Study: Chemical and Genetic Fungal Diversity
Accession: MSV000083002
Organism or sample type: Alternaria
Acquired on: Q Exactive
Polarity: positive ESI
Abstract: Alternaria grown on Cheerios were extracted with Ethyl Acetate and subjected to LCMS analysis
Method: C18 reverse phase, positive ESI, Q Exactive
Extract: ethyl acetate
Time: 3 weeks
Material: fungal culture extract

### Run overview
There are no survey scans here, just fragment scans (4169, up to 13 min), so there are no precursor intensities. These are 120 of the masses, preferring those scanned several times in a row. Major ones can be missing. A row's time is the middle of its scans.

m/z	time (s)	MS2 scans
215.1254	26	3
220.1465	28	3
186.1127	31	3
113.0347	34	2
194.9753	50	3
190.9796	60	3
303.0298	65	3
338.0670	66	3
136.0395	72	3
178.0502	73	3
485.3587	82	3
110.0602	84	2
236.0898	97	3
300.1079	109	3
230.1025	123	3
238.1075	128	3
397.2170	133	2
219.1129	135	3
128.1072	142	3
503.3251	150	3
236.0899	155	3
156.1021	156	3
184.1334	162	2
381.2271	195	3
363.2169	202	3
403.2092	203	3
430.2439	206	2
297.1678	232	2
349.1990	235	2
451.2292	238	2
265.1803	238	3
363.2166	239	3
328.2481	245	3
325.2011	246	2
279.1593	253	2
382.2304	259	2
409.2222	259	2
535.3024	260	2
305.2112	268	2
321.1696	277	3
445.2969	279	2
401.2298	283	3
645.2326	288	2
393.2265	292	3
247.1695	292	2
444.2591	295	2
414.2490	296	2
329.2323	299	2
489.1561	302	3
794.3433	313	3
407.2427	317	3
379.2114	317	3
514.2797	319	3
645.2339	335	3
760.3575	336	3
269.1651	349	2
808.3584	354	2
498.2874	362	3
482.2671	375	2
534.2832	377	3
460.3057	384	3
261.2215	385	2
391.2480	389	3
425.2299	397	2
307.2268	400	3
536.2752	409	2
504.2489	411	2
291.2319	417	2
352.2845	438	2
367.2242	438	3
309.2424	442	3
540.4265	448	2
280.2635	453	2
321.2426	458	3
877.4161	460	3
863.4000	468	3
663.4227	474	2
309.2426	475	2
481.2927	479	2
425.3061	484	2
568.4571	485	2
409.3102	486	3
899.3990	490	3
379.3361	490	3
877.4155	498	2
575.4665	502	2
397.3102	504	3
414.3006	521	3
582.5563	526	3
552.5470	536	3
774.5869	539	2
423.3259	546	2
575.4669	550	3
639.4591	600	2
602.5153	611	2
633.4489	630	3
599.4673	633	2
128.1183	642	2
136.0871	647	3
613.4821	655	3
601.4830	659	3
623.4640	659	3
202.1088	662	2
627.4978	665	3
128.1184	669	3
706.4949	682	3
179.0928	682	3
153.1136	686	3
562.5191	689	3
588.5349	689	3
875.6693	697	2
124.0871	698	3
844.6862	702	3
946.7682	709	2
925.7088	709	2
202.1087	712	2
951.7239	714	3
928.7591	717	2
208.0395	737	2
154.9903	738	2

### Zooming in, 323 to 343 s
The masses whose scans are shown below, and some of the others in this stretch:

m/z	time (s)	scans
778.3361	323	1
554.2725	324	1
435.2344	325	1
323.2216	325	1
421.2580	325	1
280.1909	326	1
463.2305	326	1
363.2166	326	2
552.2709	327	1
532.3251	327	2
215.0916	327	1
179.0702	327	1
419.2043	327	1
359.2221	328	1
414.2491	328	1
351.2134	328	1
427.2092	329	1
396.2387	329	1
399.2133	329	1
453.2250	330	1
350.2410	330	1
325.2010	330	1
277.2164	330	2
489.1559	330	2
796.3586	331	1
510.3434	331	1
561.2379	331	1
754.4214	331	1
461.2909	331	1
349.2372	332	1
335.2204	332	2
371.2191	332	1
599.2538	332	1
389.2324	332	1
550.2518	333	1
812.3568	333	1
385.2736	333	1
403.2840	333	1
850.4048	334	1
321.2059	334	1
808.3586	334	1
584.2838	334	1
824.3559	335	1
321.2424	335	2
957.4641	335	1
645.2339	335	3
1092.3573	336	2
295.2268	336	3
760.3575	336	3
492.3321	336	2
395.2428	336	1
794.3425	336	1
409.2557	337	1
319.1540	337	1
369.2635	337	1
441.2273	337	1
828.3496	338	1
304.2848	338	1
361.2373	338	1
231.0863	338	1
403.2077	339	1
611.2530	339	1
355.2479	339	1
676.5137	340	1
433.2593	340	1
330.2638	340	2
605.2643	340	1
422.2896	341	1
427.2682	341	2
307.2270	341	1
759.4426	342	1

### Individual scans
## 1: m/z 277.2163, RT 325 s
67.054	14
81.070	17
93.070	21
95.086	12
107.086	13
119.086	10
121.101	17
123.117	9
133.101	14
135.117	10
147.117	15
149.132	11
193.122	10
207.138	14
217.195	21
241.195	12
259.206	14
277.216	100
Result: Fragment formulas: 217.195 C16H25+, 207.138 C13H19O2+, 147.117 C11H15+, 133.101 C10H13+, 93.070 C7H9+, 81.070 C6H9+. The ion is C18H29O2+. Estimated probability 1.00. Likely class: Fatty Acyls.

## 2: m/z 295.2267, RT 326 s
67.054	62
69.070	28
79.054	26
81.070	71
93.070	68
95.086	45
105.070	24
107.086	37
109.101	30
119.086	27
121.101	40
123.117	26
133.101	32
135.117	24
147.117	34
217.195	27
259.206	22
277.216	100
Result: Assigned product ions: 277.216 C18H29O2+, 93.070 C7H9+, 81.070 C6H9+, 67.054 C5H7+. The ion is C18H31O3+. Estimated probability 1.00.

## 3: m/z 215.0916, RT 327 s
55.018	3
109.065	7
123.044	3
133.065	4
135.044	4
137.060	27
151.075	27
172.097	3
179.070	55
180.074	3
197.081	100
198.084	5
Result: Fragments: 197.081 C10H13O4+, 179.070 C10H11O3+, 151.075 C9H11O2+. Level 3: related to the [M+H]+ ion of Divaric acid, CCCc1cc(O)cc(O)c1C(=O)O, with +H2O (+18.0106 Da). That gives C10H15O5+. Likely change: water added: a hydrated form, or a less dehydrated ion of the same compound. Treat the relationship as a lead only.

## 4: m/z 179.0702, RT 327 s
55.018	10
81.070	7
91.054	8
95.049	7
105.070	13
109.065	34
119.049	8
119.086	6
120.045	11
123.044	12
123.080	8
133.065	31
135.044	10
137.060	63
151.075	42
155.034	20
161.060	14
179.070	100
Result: Peaks explained: 161.060 C10H9O2+, 151.075 C9H11O2+, 137.060 C8H9O2+, 133.065 C9H9O+, 109.065 C7H9O+, 105.070 C8H9+. The ion is C10H11O3+. Estimated probability 1.00.

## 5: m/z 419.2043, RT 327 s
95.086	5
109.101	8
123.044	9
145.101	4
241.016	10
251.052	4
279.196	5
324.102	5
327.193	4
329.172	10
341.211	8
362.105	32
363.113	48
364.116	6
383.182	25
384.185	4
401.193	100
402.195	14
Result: Assigned product ions: 401.193 C21H30NaO6+, 329.172 C18H26NaO4+, 123.044 C7H7O2+. Ion C21H32NaO7+, likely [M+Na]+ of C21H32O7; structure open. Estimated probability 0.94.

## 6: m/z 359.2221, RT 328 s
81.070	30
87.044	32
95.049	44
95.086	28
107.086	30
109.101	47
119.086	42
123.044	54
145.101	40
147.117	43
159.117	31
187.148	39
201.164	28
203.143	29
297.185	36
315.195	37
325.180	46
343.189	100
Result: Assigned ions: 325.180 C21H25O3+, 147.117 C11H15+, 123.044 C7H7O2+, 119.086 C9H11+, 109.101 C8H13+, 95.049 C6H7O+. The ion is C22H31O4+. Estimated probability 1.00. Likely class: Prenol lipids.

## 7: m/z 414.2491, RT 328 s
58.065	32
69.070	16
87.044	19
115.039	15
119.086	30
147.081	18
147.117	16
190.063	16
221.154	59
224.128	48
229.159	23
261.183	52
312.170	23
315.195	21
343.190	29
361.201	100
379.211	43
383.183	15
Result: Elutes with scan 5, and the two masses fit one molecule, C21H32O7, as [M+Na]+ there and [M+NH4]+ here. So this ion is probably C21H36NO7+.

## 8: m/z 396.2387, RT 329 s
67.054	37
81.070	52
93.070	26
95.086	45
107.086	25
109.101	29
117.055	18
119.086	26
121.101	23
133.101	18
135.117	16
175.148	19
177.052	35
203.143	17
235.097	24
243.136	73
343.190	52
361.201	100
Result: Fragments: 361.201 C21H29O5+, 343.190 C21H27O4+, 95.086 C7H11+, 81.070 C6H9+. Ion C21H34NO6+, likely [M+NH4]+ of C21H30O6; structure open. Estimated probability 0.98.

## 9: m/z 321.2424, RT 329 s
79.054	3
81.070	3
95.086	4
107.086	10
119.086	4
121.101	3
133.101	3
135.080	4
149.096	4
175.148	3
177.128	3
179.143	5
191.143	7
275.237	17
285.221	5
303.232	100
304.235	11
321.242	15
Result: Assigned ions: 303.232 C20H31O2+, 275.237 C19H31O+. Tentatively 12,15-Epoxy-13,14-dimethyloctadeca-12,14,16-trienoic acid, CC=Cc1oc(CCCCCCCCCCC(=O)O)c(C)c1C or a related isomer (C20H32O3, [M+H]+). Estimated probability 0.55.

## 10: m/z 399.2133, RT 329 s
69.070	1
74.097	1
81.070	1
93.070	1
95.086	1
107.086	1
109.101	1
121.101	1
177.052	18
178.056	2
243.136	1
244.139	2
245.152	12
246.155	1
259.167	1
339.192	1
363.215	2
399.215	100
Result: Fragment formulas: 245.152 C14H22NaO2+, 177.052 C8H10NaO3+, 109.101 C8H13+. Ion C22H32NaO5+, likely [M+Na]+ of C22H32O5; structure open. Estimated probability 0.92.

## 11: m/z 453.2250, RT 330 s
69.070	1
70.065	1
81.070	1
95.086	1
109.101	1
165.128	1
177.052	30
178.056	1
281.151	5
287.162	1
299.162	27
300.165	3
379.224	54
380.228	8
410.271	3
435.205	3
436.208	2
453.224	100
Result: Fragment formulas: 379.224 C23H32NaO3+, 299.162 C17H24NaO3+, 177.052 C8H10NaO3+. Ion C25H34NaO6+, likely [M+Na]+ of C25H34O6; structure open. Estimated probability 0.97.

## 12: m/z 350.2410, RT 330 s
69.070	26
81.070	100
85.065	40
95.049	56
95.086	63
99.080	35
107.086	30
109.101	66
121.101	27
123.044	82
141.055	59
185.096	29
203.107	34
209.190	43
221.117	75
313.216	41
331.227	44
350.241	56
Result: Best ion formula, uncertain: C21H33O4+. The selected precursor is its M+1 isotope peak. Estimated probability 0.79.

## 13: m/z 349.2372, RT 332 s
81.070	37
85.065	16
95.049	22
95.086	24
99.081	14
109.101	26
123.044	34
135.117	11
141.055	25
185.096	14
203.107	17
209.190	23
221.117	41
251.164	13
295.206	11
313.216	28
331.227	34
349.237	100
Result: Assigned product ions: 221.117 C13H17O3+, 81.070 C6H9+. The ion is C21H33O4+. Estimated probability 1.00. Likely class: Prenol lipids.

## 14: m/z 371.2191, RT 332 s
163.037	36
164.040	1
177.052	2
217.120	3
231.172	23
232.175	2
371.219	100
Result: Ion C21H32NaO4+, likely [M+Na]+ of C21H32O4; structure open. Estimated probability 0.91.
Chance of each structure for C21H32O4 [M+Na]+:
ACTG toxin B, CC(C)=CCC=C(C)C1CCC(C)(O)C1CC1=C(O)CCC(O)C1=O (0.06)
CC(C)=CCCC(C)C1(O)CCC2(C)OC3=C(CC21)C(=O)C(O)CC3 (0.06)
Tricycloalternarene I, CC(C)=CCCC(C)(O)C1CCC2(C)OC3=C(CC12)C(=O)C(O)CC3 (0.04)
other (0.84)

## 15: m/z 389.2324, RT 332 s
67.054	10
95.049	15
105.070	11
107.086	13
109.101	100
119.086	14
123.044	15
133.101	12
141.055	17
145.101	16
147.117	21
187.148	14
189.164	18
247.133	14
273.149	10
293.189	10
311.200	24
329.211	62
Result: Fragments: 329.211 C21H29O3+, 311.200 C21H27O2+, 189.164 C14H21+, 147.117 C11H15+, 141.055 C7H9O3+, 109.101 C8H13+. The ion is C23H33O5+. Estimated probability 1.00. Likely class: Prenol lipids.

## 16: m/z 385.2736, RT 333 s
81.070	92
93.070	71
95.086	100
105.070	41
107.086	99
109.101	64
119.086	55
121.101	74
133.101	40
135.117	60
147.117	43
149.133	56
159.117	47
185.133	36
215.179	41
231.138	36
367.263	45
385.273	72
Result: Peaks explained: 107.086 C8H11+, 95.086 C7H11+, 93.070 C7H9+, 81.070 C6H9+. The ion is C25H37O3+. Estimated probability 1.00.

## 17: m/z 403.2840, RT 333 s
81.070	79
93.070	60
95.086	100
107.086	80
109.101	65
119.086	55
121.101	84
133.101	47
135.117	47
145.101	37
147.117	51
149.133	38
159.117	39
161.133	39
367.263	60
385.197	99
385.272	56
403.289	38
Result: [M+H]+ of C25H38O4; best candidate, uncertain: terpestacin, CC1=CCC2(C)C(=O)C(O)=C(C(C)CO)C2CC=C(C)C(O)CCC(C)=CCC1. Estimated probability 0.51.
Chance of each structure for C25H38O4 [M+H]+:
terpestacin, CC1=CCC2(C)C(=O)C(O)=C(C(C)CO)C2CC=C(C)C(O)CCC(C)=CCC1 (0.51)
other (0.49)

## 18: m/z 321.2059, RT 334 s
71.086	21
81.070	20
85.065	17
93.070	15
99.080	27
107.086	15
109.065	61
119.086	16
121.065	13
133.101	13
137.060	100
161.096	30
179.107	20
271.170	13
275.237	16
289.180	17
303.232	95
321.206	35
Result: The ion is C19H29O4+. Estimated probability 1.00.

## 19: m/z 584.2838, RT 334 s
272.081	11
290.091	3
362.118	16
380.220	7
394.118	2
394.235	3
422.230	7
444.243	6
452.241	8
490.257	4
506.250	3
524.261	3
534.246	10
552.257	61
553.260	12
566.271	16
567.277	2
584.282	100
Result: Assigned ions: 566.271 C30H41NNaO8+, 552.257 C29H39NNaO8+, 452.241 C25H35NNaO5+, 422.230 C24H33NNaO4+. Ion C30H43NNaO9+, likely [M+Na]+ of C30H43NO9; structure open. Estimated probability 0.96.

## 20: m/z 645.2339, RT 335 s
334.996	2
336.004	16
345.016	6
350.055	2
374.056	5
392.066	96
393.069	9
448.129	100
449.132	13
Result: Best ion formula, uncertain: C33H39O13+. The selected precursor is its M+2 isotope peak.

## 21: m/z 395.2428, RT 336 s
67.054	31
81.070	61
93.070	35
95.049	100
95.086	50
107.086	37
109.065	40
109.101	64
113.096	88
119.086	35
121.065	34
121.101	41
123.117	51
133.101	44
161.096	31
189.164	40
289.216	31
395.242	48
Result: Peaks explained: 113.096 C7H13O+, 109.101 C8H13+, 95.049 C6H7O+. Ion C22H35O6+, likely [M+H]+ of C22H34O6; structure open. Estimated probability 0.81.

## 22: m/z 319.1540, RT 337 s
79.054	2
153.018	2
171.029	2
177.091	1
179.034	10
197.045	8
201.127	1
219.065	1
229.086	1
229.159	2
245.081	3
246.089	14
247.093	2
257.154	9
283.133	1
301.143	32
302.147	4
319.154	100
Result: Assigned ions: 301.143 C18H21O4+, 257.154 C17H21O2+, 245.081 C14H13O4+, 197.045 C9H9O5+, 179.034 C9H7O4+, 79.054 C6H7+. Ion C18H23O5+, likely [M+H]+ of C18H22O5; structure open. Estimated probability 0.94.

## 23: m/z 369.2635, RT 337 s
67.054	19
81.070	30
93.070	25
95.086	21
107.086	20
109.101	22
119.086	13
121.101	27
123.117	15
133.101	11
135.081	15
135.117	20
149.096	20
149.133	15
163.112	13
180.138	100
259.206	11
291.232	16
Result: Fragments: 149.096 C10H13O+, 109.101 C8H13+, 107.086 C8H11+, 95.086 C7H11+, 93.070 C7H9+, 81.070 C6H9+. Ion C21H37O5+, likely [M+H]+ of C21H36O5; structure open. Estimated probability 0.83.

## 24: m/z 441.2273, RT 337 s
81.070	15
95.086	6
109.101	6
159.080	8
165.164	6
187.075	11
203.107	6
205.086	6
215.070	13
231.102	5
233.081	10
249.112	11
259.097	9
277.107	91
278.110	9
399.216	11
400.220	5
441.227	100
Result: Fragment formulas: 399.216 C24H31O5+, 277.107 C15H17O5+, 215.070 C13H11O3+, 81.070 C6H9+. The ion is C26H33O6+. Estimated probability 0.97.

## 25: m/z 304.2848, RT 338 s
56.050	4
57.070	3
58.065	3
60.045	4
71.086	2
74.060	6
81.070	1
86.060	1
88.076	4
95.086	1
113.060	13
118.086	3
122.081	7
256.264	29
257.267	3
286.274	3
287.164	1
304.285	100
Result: Assigned ions: 256.264 C16H34NO+, 113.060 C6H9O2+. The ion is C17H38NO3+. Estimated probability 0.99. Likely class: Organonitrogen compounds.

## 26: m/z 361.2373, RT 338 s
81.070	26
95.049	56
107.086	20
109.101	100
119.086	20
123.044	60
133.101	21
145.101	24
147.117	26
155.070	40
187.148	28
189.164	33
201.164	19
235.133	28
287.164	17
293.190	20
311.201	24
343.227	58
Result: The ion is C22H33O4+. Estimated probability 1.00. Likely class: Prenol lipids.

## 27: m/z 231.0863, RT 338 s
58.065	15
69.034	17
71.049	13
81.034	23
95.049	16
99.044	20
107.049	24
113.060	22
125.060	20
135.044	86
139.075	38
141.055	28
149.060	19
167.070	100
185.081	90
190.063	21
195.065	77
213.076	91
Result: Peaks explained: 213.076 C10H13O5+, 185.081 C9H13O4+, 167.070 C9H11O3+. The ion is C10H15O6+. Estimated probability 0.99.

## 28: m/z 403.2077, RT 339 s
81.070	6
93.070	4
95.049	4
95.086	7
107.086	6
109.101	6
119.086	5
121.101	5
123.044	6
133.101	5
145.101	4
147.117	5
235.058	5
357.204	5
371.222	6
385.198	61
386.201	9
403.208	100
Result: Peaks explained: 385.198 C21H30NaO5+, 123.044 C7H7O2+, 109.101 C8H13+, 107.086 C8H11+, 95.086 C7H11+, 81.070 C6H9+. Ion C21H32NaO6+, likely [M+Na]+ of C21H32O6; structure open. Estimated probability 0.95.

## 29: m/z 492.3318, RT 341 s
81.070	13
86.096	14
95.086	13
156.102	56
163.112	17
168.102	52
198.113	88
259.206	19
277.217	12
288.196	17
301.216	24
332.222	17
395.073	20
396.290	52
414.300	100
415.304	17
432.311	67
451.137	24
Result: Assigned product ions: 432.311 C26H42NO4+, 414.300 C26H40NO3+, 198.113 C10H16NO3+. The ion is C28H46NO6+. Estimated probability 0.99.

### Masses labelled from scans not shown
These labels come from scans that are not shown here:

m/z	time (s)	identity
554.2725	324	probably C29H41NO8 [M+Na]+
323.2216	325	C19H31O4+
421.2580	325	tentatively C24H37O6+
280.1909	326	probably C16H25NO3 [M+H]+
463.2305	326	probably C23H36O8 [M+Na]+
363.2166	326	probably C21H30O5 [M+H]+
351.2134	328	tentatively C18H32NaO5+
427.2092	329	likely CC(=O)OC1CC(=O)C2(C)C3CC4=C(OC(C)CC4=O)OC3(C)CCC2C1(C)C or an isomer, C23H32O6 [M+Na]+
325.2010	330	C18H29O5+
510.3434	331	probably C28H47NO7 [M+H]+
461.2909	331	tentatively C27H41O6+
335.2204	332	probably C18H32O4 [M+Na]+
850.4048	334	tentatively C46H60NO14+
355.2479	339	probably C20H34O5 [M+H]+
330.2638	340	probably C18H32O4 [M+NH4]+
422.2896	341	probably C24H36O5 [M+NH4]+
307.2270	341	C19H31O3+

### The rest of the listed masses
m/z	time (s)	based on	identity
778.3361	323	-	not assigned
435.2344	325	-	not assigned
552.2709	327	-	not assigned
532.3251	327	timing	probably [M+Na]+ of the molecule that gives 510.3434 (C28H47NO7)
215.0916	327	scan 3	C10H15O5+
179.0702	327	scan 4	C10H11O3+
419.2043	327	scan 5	probably C21H32O7 [M+Na]+
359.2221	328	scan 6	C22H31O4+
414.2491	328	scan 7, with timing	probably [M+NH4]+ of the molecule that gives 419.2043 (C21H32O7)
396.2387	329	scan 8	probably C21H30O6 [M+NH4]+
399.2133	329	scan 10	probably C22H32O5 [M+Na]+
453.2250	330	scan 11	probably C25H34O6 [M+Na]+
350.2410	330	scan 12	perhaps an isotope peak of C21H33O4+
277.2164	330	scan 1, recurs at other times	C18H29O2+ (perhaps background, or a peak's tail)
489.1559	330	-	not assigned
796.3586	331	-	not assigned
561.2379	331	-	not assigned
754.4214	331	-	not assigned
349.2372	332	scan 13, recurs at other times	C21H33O4+ (perhaps background, or a peak's tail)
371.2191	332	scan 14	probably C21H32O4 [M+Na]+
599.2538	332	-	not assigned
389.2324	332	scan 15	C23H33O5+
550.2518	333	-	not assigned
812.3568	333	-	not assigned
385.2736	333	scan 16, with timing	probably [M+H-H2O]+ of the molecule that gives 403.2840 (tentatively terpestacin)
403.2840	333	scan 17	tentatively terpestacin, C25H38O4 [M+H]+
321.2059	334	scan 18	C19H29O4+
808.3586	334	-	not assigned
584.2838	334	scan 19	probably C30H43NO9 [M+Na]+
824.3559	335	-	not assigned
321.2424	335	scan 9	tentatively 12,15-Epoxy-13,14-dimethyloctadeca-12,14,16-trienoic acid or an isomer, C20H32O3 [M+H]+
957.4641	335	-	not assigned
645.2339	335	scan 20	perhaps an isotope peak of C33H39O13+
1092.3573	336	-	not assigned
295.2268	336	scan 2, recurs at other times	C18H31O3+ (perhaps background, or a peak's tail)
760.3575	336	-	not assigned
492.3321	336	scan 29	C28H46NO6+
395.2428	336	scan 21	probably C22H34O6 [M+H]+
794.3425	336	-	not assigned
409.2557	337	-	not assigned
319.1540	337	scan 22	probably C18H22O5 [M+H]+
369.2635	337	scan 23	probably C21H36O5 [M+H]+
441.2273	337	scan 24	C26H33O6+
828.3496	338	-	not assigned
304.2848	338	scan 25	C17H38NO3+
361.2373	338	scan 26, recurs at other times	C22H33O4+ (perhaps background, or a peak's tail)
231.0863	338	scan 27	C10H15O6+
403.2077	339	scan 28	probably C21H32O6 [M+Na]+
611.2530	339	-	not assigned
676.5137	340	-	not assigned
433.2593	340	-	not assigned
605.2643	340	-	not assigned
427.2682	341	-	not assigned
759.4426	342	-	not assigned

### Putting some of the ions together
- At 327 s, 2 masses probably come from one molecule, C21H32O7: 419.2043 [M+Na]+ and 414.2491 [M+NH4]+.
- At 331 s, 2 masses probably come from one molecule, C28H47NO7: 510.3434 [M+H]+ and 532.3251 [M+Na]+.
- At 333 s, 2 masses probably come from one molecule, tentatively terpestacin (C25H38O4): 403.2840 [M+H]+ and 385.2736 [M+H-H2O]+.